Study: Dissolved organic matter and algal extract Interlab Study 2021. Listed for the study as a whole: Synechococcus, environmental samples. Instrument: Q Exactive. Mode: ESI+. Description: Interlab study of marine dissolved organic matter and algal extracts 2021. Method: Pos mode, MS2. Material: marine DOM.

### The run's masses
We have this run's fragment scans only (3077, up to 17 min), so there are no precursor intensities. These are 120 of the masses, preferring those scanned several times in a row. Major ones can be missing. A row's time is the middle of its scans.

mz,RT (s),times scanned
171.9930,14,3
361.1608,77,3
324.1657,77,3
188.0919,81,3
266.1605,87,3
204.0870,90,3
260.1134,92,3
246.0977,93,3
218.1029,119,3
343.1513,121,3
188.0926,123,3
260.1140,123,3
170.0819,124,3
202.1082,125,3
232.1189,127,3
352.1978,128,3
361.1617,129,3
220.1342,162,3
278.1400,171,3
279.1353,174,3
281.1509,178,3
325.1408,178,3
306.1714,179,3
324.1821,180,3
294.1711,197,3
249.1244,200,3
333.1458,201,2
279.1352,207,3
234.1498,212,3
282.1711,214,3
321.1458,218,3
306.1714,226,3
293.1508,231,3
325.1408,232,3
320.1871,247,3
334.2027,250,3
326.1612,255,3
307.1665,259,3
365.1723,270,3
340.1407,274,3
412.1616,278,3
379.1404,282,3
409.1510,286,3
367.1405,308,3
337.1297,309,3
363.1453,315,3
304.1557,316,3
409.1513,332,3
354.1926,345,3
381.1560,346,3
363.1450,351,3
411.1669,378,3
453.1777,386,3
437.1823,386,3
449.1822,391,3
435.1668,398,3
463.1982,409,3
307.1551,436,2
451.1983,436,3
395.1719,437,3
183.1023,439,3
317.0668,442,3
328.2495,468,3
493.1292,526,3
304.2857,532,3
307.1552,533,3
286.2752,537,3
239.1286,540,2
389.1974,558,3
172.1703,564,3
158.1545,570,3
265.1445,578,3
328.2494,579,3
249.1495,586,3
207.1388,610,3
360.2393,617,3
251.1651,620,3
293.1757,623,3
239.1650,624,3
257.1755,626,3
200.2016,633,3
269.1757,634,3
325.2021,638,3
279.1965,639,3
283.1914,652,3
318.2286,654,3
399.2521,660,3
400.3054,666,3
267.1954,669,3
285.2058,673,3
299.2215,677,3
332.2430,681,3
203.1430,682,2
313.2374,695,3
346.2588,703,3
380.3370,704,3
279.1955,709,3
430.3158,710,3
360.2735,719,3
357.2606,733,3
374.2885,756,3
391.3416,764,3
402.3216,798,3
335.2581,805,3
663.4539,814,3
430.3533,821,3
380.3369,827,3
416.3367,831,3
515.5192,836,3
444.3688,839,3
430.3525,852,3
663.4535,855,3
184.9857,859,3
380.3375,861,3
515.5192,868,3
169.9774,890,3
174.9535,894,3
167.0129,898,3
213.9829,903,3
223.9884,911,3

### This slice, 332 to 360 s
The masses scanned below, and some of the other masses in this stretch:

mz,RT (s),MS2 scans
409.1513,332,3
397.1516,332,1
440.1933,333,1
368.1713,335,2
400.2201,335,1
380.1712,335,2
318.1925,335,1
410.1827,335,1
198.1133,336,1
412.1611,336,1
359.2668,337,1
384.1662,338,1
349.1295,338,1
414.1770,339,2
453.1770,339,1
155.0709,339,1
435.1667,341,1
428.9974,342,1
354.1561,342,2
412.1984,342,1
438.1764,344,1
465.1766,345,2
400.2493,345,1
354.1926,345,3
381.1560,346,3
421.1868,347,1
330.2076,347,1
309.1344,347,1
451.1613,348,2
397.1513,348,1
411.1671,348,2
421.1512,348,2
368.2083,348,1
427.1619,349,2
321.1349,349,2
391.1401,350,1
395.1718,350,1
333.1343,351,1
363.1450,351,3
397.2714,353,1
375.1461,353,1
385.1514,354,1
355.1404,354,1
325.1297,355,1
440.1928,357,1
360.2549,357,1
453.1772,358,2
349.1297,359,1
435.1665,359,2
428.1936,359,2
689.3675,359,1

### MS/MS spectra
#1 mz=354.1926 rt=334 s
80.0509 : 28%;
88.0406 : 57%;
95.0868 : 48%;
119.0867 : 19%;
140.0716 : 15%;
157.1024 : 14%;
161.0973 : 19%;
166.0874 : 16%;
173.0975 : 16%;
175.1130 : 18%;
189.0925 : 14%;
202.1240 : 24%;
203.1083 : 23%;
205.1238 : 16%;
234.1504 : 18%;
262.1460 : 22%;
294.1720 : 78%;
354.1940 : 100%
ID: Likely formula C18H27NO6 ([M+H]+, ion C18H28NO6+).
Annotated peaks: 354.1940 = precursor; 294.1720 = C16H24NO4+ (loss of C2H4O2); 262.1460 = C15H20NO3+ (loss of C3H8O3); 234.1504 = C14H20NO2+; 205.1238 = C13H17O2+; 203.1083 = C13H15O2+; 202.1240 = C13H16NO+; 189.0925 = C12H13O2+; 175.1130 = C12H15O+; 173.0975 = C12H13O+; 166.0874 = C9H12NO2+; 161.0973 = C11H13O+; 157.1024 = C12H13+; 140.0716 = C7H10NO2+; 119.0867 = C9H11+; 95.0868 = C7H11+; 88.0406 = C3H6NO2+; 80.0509 = C5H6N+

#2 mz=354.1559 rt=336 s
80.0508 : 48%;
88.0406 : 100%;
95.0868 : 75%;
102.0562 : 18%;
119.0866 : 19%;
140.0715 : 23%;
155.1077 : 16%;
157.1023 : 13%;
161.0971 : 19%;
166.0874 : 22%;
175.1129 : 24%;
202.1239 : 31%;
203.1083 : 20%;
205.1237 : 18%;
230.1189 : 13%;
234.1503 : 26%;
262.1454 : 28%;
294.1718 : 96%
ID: The ion is C17H24NO7+.
Annotated peaks: 262.1454 = C15H20NO3+ (loss of C2H4O4); 234.1503 = C14H20NO2+; 230.1189 = C14H16NO2+; 205.1237 = C13H17O2+; 203.1083 = C13H15O2+; 202.1239 = C13H16NO+; 175.1129 = C12H15O+; 166.0874 = C9H12NO2+; 161.0971 = C11H13O+; 157.1023 = C12H13+; 155.1077 = C9H15O2+; 140.0715 = C7H10NO2+; 119.0866 = C9H11+; 102.0562 = C4H8NO2+; 95.0868 = C7H11+; 88.0406 = C3H6NO2+; 80.0508 = C5H6N+

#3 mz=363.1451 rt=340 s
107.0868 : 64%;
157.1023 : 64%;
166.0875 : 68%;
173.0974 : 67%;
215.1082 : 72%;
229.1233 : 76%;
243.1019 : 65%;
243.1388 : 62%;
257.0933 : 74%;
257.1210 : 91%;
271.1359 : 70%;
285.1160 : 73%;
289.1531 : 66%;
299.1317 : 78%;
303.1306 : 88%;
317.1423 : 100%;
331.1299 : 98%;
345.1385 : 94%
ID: Likely formula C19H22O7 ([M+H]+, ion C19H23O7+).
Annotated peaks: 317.1423 = C18H21O5+ (loss of CH2O2); 299.1317 = C18H19O4+ (loss of CH2O2 + H2O); 285.1160 = C17H17O4+ (loss of C2H6O3); 271.1359 = C17H19O3+ (loss of C2H4O4); 243.1388 = C16H19O2+; 229.1233 = C15H17O2+; 215.1082 = C14H15O2+; 173.0974 = C12H13O+; 157.1023 = C12H13+; 107.0868 = C8H11+
Possible structures for C19H22O7 [M+H]+ (probability): Nagilactone C, CC(C)c1oc(=O)cc2c1C(O)C1OC(=O)C3(C)C(O)C4OC4C2(C)C13 0.10; something else 0.90

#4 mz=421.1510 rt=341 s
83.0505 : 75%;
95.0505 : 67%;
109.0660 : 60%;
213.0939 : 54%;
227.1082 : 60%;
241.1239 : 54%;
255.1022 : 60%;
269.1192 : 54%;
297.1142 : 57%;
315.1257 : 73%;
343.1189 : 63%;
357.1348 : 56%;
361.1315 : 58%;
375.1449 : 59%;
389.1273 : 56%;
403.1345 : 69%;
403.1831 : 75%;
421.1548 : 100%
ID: Likely formula C21H24O9 ([M+H]+, ion C21H25O9+).
Annotated peaks: 421.1548 = precursor; 389.1273 = C20H21O8+ (loss of CH4O); 375.1449 = C20H23O7+ (loss of CH2O2); 361.1315 = C19H21O7+ (loss of C2H4O2); 357.1348 = C20H21O6+ (loss of CH2O2 + H2O); 343.1189 = C19H19O6+ (loss of C2H6O3); 315.1257 = C18H19O5+; 297.1142 = C18H17O4+; 269.1192 = C17H17O3+; 241.1239 = C16H17O2+; 227.1082 = C15H15O2+; 213.0939 = C14H13O2+; 109.0660 = C7H9O+; 95.0505 = C6H7O+; 83.0505 = C5H7O+

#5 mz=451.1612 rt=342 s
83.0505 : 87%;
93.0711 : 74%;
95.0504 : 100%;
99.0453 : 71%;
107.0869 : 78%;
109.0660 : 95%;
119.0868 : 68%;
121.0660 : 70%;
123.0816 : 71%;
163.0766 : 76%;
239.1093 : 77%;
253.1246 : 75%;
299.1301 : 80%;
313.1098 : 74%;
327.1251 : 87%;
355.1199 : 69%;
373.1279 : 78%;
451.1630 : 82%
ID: Likely formula C22H26O10 ([M+H]+, ion C22H27O10+).
Annotated peaks: 451.1630 = precursor; 355.1199 = C20H19O6+; 327.1251 = C19H19O5+; 313.1098 = C18H17O5+; 299.1301 = C18H19O4+; 253.1246 = C17H17O2+; 239.1093 = C16H15O2+; 163.0766 = C10H11O2+; 121.0660 = C8H9O+; 119.0868 = C9H11+; 109.0660 = C7H9O+; 107.0869 = C8H11+; 99.0453 = C5H7O2+; 95.0504 = C6H7O+; 93.0711 = C7H9+; 83.0505 = C5H7O+

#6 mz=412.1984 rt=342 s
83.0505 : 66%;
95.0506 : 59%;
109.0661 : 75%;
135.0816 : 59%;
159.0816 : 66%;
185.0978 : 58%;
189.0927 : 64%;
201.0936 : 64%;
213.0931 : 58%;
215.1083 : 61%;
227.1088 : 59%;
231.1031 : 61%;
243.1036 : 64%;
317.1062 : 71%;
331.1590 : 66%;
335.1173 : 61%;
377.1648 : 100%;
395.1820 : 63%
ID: Best ion formula, uncertain: C20H30NO8+.
Annotated peaks: 317.1062 = C17H17O6+; 231.1031 = C14H15O3+; 215.1083 = C14H15O2+; 213.0931 = C14H13O2+; 201.0936 = C13H13O2+; 189.0927 = C12H13O2+; 185.0978 = C13H13O+; 159.0816 = C11H11O+; 109.0661 = C7H9O+; 95.0506 = C6H7O+; 83.0505 = C5H7O+

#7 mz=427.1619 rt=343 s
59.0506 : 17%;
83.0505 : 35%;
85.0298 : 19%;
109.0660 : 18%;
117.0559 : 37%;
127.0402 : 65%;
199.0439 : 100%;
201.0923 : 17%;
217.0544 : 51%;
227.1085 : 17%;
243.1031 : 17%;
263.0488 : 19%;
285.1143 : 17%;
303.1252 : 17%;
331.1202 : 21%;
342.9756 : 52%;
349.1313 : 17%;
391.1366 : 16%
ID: Small ions: 127.0402 C6H7O3+, 117.0559 C5H9O3+, 109.0660 C7H9O+, 85.0298 C4H5O2+, 83.0505 C5H7O+. Formula: undetermined. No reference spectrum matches.

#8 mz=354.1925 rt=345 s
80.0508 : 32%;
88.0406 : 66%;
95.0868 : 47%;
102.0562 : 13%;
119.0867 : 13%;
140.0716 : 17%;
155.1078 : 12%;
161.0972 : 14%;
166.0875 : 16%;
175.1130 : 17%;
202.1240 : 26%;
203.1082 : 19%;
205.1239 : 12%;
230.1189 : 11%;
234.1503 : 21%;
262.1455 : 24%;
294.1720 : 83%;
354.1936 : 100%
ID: Likely formula C18H27NO6 ([M+H]+, ion C18H28NO6+).
Annotated peaks: 354.1936 = precursor; 294.1720 = C16H24NO4+ (loss of C2H4O2); 262.1455 = C15H20NO3+ (loss of C3H8O3); 234.1503 = C14H20NO2+; 205.1239 = C13H17O2+; 203.1082 = C13H15O2+; 202.1240 = C13H16NO+; 175.1130 = C12H15O+; 166.0875 = C9H12NO2+; 161.0972 = C11H13O+; 155.1078 = C9H15O2+; 140.0716 = C7H10NO2+; 119.0867 = C9H11+; 102.0562 = C4H8NO2+; 95.0868 = C7H11+; 88.0406 = C3H6NO2+; 80.0508 = C5H6N+
Possible structures for C18H27NO6 [M+H]+ (probability): COC(=O)CC1C(C(C)=CC=CC(C)C(=O)OC)CNC1C(=O)OC (in silico) 0.14; something else 0.86

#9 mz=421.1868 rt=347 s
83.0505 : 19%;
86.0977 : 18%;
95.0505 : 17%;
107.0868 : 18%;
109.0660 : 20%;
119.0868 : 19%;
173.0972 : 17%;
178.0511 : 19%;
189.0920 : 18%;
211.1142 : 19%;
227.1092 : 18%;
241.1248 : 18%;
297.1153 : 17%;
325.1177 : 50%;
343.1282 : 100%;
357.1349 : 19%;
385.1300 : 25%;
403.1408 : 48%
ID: Losses from the precursor: C6H12O6 to 241.1248. Small ions: 119.0868 C9H11+, 109.0660 C7H9O+, 107.0868 C8H11+, 95.0505 C6H7O+, 86.0977 C5H12N+, 83.0505 C5H7O+. Often a marker: 86.0977 (leucine or isoleucine immonium); isomers are possible. Formula: undetermined. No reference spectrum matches.

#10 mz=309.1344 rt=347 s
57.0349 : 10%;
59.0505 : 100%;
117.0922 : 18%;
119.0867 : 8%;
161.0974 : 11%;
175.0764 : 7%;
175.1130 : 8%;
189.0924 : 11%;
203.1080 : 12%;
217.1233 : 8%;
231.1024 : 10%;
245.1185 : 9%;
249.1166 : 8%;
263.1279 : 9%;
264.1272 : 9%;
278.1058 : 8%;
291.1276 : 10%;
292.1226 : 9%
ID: Likely formula C16H20O6 ([M+H]+, ion C16H21O6+).
Annotated peaks: 245.1185 = C15H17O3+ (loss of CH2O2 + H2O); 231.1024 = C14H15O3+ (loss of C2H6O3); 217.1233 = C14H17O2+ (loss of C2H4O4); 203.1080 = C13H15O2+; 189.0924 = C12H13O2+; 175.1130 = C12H15O+; 175.0764 = C11H11O2+; 161.0974 = C11H13O+; 119.0867 = C9H11+; 117.0922 = C6H13O2+; 59.0505 = C3H7O+; 57.0349 = C3H5O+

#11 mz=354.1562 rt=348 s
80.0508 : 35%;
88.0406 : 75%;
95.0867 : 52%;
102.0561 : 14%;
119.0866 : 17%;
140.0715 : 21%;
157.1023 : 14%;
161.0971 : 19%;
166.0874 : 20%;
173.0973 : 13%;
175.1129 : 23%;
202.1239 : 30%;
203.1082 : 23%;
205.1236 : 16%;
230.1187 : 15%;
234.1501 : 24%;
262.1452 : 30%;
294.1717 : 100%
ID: The ion is C17H24NO7+.
Annotated peaks: 262.1452 = C15H20NO3+ (loss of C2H4O4); 234.1501 = C14H20NO2+; 230.1187 = C14H16NO2+; 205.1236 = C13H17O2+; 203.1082 = C13H15O2+; 202.1239 = C13H16NO+; 175.1129 = C12H15O+; 173.0973 = C12H13O+; 166.0874 = C9H12NO2+; 161.0971 = C11H13O+; 157.1023 = C12H13+; 140.0715 = C7H10NO2+; 119.0866 = C9H11+; 102.0561 = C4H8NO2+; 95.0867 = C7H11+; 88.0406 = C3H6NO2+; 80.0508 = C5H6N+

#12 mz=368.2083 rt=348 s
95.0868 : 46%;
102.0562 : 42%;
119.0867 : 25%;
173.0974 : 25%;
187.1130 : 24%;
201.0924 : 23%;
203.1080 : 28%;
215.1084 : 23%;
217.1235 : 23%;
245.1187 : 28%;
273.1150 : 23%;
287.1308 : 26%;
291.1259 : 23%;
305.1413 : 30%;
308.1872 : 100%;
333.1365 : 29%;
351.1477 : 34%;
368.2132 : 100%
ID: Losses from the precursor: C2H4O2 to 308.1872. Small ions: 119.0867 C9H11+, 102.0562 C4H8NO2+, 95.0868 C7H11+. Formula candidates: C19H30NO6+ 0.44. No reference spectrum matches.

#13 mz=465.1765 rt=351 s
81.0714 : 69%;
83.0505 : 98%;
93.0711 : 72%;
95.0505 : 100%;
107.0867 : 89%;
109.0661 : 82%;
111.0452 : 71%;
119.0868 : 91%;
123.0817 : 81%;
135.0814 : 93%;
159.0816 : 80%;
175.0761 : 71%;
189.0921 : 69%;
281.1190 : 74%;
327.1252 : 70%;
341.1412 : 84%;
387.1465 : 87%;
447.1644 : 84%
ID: Likely formula C23H28O10 ([M+H]+, ion C23H29O10+).
Annotated peaks: 387.1465 = C21H23O7+ (loss of C2H6O3); 341.1412 = C20H21O5+; 327.1252 = C19H19O5+; 281.1190 = C18H17O3+; 189.0921 = C12H13O2+; 175.0761 = C11H11O2+; 159.0816 = C11H11O+; 119.0868 = C9H11+; 111.0452 = C6H7O2+; 109.0661 = C7H9O+; 107.0867 = C8H11+; 95.0505 = C6H7O+; 93.0711 = C7H9+; 83.0505 = C5H7O+; 81.0714 = C6H9+

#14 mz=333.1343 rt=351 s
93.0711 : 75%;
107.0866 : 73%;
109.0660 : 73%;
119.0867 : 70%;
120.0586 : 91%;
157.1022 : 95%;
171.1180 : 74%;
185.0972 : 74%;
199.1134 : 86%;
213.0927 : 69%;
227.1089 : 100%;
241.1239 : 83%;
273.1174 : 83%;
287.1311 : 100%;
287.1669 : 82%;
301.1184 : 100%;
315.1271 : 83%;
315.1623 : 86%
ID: Likely formula C18H20O6 ([M+H]+, ion C18H21O6+).
Annotated peaks: 287.1311 = C17H19O4+ (loss of CH2O2); 241.1239 = C16H17O2+ (loss of C2H4O4); 227.1089 = C15H15O2+; 213.0927 = C14H13O2+; 199.1134 = C14H15O+; 185.0972 = C13H13O+; 171.1180 = C13H15+; 157.1022 = C12H13+; 120.0586 = C8H8O+•; 119.0867 = C9H11+; 109.0660 = C7H9O+; 107.0866 = C8H11+; 93.0711 = C7H9+

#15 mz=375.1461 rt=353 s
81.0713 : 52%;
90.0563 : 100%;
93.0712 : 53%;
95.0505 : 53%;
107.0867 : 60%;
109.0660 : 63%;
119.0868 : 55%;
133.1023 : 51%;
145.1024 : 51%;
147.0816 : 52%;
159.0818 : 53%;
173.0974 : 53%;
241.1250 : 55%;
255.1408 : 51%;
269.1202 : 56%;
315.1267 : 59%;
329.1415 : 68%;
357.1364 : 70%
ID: Likely formula C20H22O7 ([M+H]+, ion C20H23O7+).
Annotated peaks: 357.1364 = C20H21O6+ (loss of H2O); 329.1415 = C19H21O5+ (loss of CH2O2); 315.1267 = C18H19O5+ (loss of C2H4O2); 269.1202 = C17H17O3+; 255.1408 = C17H19O2+; 241.1250 = C16H17O2+; 173.0974 = C12H13O+; 159.0818 = C11H11O+; 147.0816 = C10H11O+; 119.0868 = C9H11+; 109.0660 = C7H9O+; 107.0867 = C8H11+; 95.0505 = C6H7O+; 93.0712 = C7H9+; 81.0713 = C6H9+

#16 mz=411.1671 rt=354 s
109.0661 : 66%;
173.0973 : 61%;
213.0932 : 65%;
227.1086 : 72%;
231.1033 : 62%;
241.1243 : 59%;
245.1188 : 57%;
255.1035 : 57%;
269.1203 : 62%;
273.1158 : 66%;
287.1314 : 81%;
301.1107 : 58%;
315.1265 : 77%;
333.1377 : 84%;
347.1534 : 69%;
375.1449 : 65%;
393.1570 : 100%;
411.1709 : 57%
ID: The ion is C20H27O9+.
Annotated peaks: 411.1709 = precursor; 393.1570 = C20H25O8+ (loss of H2O); 375.1449 = C20H23O7+ (loss of 2 H2O); 347.1534 = C19H23O6+ (loss of CH2O2 + H2O); 333.1377 = C18H21O6+ (loss of C2H6O3); 315.1265 = C18H19O5+; 301.1107 = C17H17O5+; 287.1314 = C17H19O4+; 273.1158 = C16H17O4+; 269.1203 = C17H17O3+; 245.1188 = C15H17O3+; 241.1243 = C16H17O2+; 231.1033 = C14H15O3+; 227.1086 = C15H15O2+; 213.0932 = C14H13O2+; 173.0973 = C12H13O+; 109.0661 = C7H9O+

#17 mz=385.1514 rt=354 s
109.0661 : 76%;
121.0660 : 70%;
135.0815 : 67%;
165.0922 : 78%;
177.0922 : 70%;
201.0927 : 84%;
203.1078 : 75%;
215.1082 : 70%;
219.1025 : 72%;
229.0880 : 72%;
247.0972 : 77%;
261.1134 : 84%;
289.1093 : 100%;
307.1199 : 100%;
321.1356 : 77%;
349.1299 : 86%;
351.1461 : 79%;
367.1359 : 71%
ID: Likely formula C18H24O9 ([M+H]+, ion C18H25O9+).
Annotated peaks: 349.1299 = C18H21O7+ (loss of 2 H2O); 321.1356 = C17H21O6+ (loss of CH2O2 + H2O); 307.1199 = C16H19O6+ (loss of C2H6O3); 289.1093 = C16H17O5+; 261.1134 = C15H17O4+; 247.0972 = C14H15O4+; 219.1025 = C13H15O3+; 215.1082 = C14H15O2+; 203.1078 = C13H15O2+; 201.0927 = C13H13O2+; 177.0922 = C11H13O2+; 165.0922 = C10H13O2+; 121.0660 = C8H9O+; 109.0661 = C7H9O+

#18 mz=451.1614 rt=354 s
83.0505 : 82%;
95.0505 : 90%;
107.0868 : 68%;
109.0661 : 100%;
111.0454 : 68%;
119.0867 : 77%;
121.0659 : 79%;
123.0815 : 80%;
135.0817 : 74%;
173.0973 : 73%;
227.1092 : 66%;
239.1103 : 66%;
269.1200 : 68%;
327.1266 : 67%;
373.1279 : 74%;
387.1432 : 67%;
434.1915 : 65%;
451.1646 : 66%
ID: Likely formula C22H26O10 ([M+H]+, ion C22H27O10+).
Annotated peaks: 451.1646 = precursor; 327.1266 = C19H19O5+; 269.1200 = C17H17O3+; 227.1092 = C15H15O2+; 173.0973 = C12H13O+; 121.0659 = C8H9O+; 119.0867 = C9H11+; 111.0454 = C6H7O2+; 109.0661 = C7H9O+; 107.0868 = C8H11+; 95.0505 = C6H7O+; 83.0505 = C5H7O+

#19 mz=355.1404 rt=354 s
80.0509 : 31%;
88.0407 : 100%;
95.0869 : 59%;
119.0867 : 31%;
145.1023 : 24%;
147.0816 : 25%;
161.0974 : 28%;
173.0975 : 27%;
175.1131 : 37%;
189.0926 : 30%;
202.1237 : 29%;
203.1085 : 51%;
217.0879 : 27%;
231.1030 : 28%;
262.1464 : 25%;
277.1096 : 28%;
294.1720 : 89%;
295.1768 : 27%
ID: Likely formula C17H22O8 ([M+H]+, ion C17H23O8+).
Annotated peaks: 277.1096 = C15H17O5+ (loss of C2H6O3); 231.1030 = C14H15O3+; 217.0879 = C13H13O3+; 203.1085 = C13H15O2+; 189.0926 = C12H13O2+; 175.1131 = C12H15O+; 173.0975 = C12H13O+; 161.0974 = C11H13O+; 147.0816 = C10H11O+; 119.0867 = C9H11+; 95.0869 = C7H11+

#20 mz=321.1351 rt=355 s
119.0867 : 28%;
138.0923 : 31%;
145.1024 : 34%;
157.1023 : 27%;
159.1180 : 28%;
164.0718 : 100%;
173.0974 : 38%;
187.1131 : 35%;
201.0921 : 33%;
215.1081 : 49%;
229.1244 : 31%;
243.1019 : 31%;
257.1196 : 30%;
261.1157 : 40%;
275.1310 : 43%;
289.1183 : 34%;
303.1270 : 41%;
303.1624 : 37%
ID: Losses from the precursor: H2O to 303.1270, CH2O2 to 275.1310, C2H4O2 to 261.1157, CH2O2 + H2O to 257.1196. Small ions: 159.1180 C12H15+, 157.1023 C12H13+, 119.0867 C9H11+. Formula candidates: C18H17N4O2+ 0.24. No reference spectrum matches.

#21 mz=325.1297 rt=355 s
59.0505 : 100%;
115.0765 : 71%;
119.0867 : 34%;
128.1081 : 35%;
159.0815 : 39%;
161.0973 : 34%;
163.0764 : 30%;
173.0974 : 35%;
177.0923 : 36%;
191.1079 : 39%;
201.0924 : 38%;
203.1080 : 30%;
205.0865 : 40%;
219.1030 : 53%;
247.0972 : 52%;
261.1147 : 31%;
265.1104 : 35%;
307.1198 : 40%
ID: Likely formula C16H20O7 ([M+H]+, ion C16H21O7+).
Annotated peaks: 307.1198 = C16H19O6+ (loss of H2O); 265.1104 = C14H17O5+ (loss of C2H4O2); 261.1147 = C15H17O4+ (loss of CH2O2 + H2O); 247.0972 = C14H15O4+ (loss of C2H6O3); 219.1030 = C13H15O3+; 205.0865 = C12H13O3+; 203.1080 = C13H15O2+; 201.0924 = C13H13O2+; 191.1079 = C12H15O2+; 177.0923 = C11H13O2+; 173.0974 = C12H13O+; 163.0764 = C10H11O2+; 161.0973 = C11H13O+; 159.0815 = C11H11O+; 119.0867 = C9H11+; 115.0765 = C6H11O2+; 59.0505 = C3H7O+

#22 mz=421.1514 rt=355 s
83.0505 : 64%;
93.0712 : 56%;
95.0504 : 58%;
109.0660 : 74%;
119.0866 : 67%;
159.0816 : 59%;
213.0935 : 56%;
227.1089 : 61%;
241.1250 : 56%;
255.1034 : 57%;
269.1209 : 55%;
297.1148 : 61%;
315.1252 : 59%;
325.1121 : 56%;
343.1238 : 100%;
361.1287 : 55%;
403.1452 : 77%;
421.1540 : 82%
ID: Best ion formula, uncertain: C21H25O9+.
Annotated peaks: 421.1540 = precursor; 315.1252 = C18H19O5+; 297.1148 = C18H17O4+; 255.1034 = C16H15O3+; 241.1250 = C16H17O2+; 227.1089 = C15H15O2+; 213.0935 = C14H13O2+; 159.0816 = C11H11O+; 119.0866 = C9H11+; 109.0660 = C7H9O+; 95.0504 = C6H7O+; 93.0712 = C7H9+; 83.0505 = C5H7O+

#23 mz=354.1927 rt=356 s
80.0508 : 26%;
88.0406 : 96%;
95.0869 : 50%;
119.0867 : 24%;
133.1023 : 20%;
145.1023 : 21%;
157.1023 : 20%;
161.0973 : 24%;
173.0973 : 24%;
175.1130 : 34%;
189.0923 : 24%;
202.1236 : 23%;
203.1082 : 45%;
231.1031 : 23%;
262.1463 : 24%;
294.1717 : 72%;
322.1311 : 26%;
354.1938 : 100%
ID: Likely formula C18H27NO6 ([M+H]+, ion C18H28NO6+).
Annotated peaks: 354.1938 = precursor; 294.1717 = C16H24NO4+ (loss of C2H4O2); 262.1463 = C15H20NO3+ (loss of C3H8O3); 203.1082 = C13H15O2+; 202.1236 = C13H16NO+; 189.0923 = C12H13O2+; 175.1130 = C12H15O+; 173.0973 = C12H13O+; 161.0973 = C11H13O+; 157.1023 = C12H13+; 119.0867 = C9H11+; 95.0869 = C7H11+; 88.0406 = C3H6NO2+; 80.0508 = C5H6N+

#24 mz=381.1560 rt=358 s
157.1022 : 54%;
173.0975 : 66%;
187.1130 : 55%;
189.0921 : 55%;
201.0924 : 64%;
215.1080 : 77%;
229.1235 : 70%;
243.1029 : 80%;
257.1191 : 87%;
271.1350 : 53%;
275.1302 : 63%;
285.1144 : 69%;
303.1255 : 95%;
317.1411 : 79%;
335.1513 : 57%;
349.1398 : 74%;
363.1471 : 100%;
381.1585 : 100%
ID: The ion is C19H25O8+.
Annotated peaks: 381.1585 = precursor; 363.1471 = C19H23O7+ (loss of H2O); 335.1513 = C18H23O6+ (loss of CH2O2); 317.1411 = C18H21O5+ (loss of CH2O2 + H2O); 303.1255 = C17H19O5+ (loss of C2H6O3); 285.1144 = C17H17O4+; 275.1302 = C16H19O4+; 271.1350 = C17H19O3+; 257.1191 = C16H17O3+; 243.1029 = C15H15O3+; 229.1235 = C15H17O2+; 215.1080 = C14H15O2+; 201.0924 = C13H13O2+; 189.0921 = C12H13O2+; 187.1130 = C13H15O+; 173.0975 = C12H13O+; 157.1022 = C12H13+

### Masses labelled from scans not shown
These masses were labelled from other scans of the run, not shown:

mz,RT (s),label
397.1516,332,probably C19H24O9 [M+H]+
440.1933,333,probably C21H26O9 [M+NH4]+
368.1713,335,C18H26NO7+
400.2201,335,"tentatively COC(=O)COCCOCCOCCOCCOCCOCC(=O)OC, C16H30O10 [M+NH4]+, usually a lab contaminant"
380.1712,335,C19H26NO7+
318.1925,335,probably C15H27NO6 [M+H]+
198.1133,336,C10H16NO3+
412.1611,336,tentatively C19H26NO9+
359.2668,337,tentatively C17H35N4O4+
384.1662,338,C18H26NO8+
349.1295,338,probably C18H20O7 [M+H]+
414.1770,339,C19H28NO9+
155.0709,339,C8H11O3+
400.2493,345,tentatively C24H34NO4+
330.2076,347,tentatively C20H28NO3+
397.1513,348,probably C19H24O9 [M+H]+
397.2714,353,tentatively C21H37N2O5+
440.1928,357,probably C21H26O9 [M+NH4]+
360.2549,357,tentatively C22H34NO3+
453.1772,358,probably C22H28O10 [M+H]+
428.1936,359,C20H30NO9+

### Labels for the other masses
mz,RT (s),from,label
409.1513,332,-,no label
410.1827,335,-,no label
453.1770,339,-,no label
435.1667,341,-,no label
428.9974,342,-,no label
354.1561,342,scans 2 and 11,C17H24NO7+
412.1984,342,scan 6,tentatively C20H30NO8+
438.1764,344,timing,probably [M+NH4]+ of the molecule that gives 421.1512 (C21H24O9)
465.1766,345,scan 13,probably C23H28O10 [M+H]+
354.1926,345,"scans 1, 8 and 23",probably C18H27NO6 [M+H]+
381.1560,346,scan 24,C19H25O8+
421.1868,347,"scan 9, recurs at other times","no label (perhaps background, or a peak's tail)"
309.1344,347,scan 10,probably C16H20O6 [M+H]+
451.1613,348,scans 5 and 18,probably C22H26O10 [M+H]+
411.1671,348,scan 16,C20H27O9+
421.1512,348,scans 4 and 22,probably C21H24O9 [M+H]+
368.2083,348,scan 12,no label
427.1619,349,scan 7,no label
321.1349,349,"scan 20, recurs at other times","no label (perhaps background, or a peak's tail)"
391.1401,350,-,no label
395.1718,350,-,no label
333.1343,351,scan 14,probably C18H20O6 [M+H]+
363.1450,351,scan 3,probably C19H22O7 [M+H]+
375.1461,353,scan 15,probably C20H22O7 [M+H]+
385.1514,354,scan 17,probably C18H24O9 [M+H]+
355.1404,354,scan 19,probably C17H22O8 [M+H]+
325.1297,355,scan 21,probably C16H20O7 [M+H]+
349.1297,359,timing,probably [M+H-2H2O]+ of the molecule that gives 385.1514 (C18H24O9)
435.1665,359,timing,probably [M+H-H2O]+ of the molecule that gives 453.1772 (C22H28O10)
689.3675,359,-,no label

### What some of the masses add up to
- At 348 s, 2 masses probably come from one molecule, C21H24O9: 421.1512 [M+H]+ and 438.1764 [M+NH4]+.
- At 354 s, 2 masses probably come from one molecule, C18H24O9: 385.1514 [M+H]+ and 349.1297 [M+H-2H2O]+.
- At 358 s, 2 masses probably come from one molecule, C22H28O10: 453.1772 [M+H]+ and 435.1665 [M+H-H2O]+.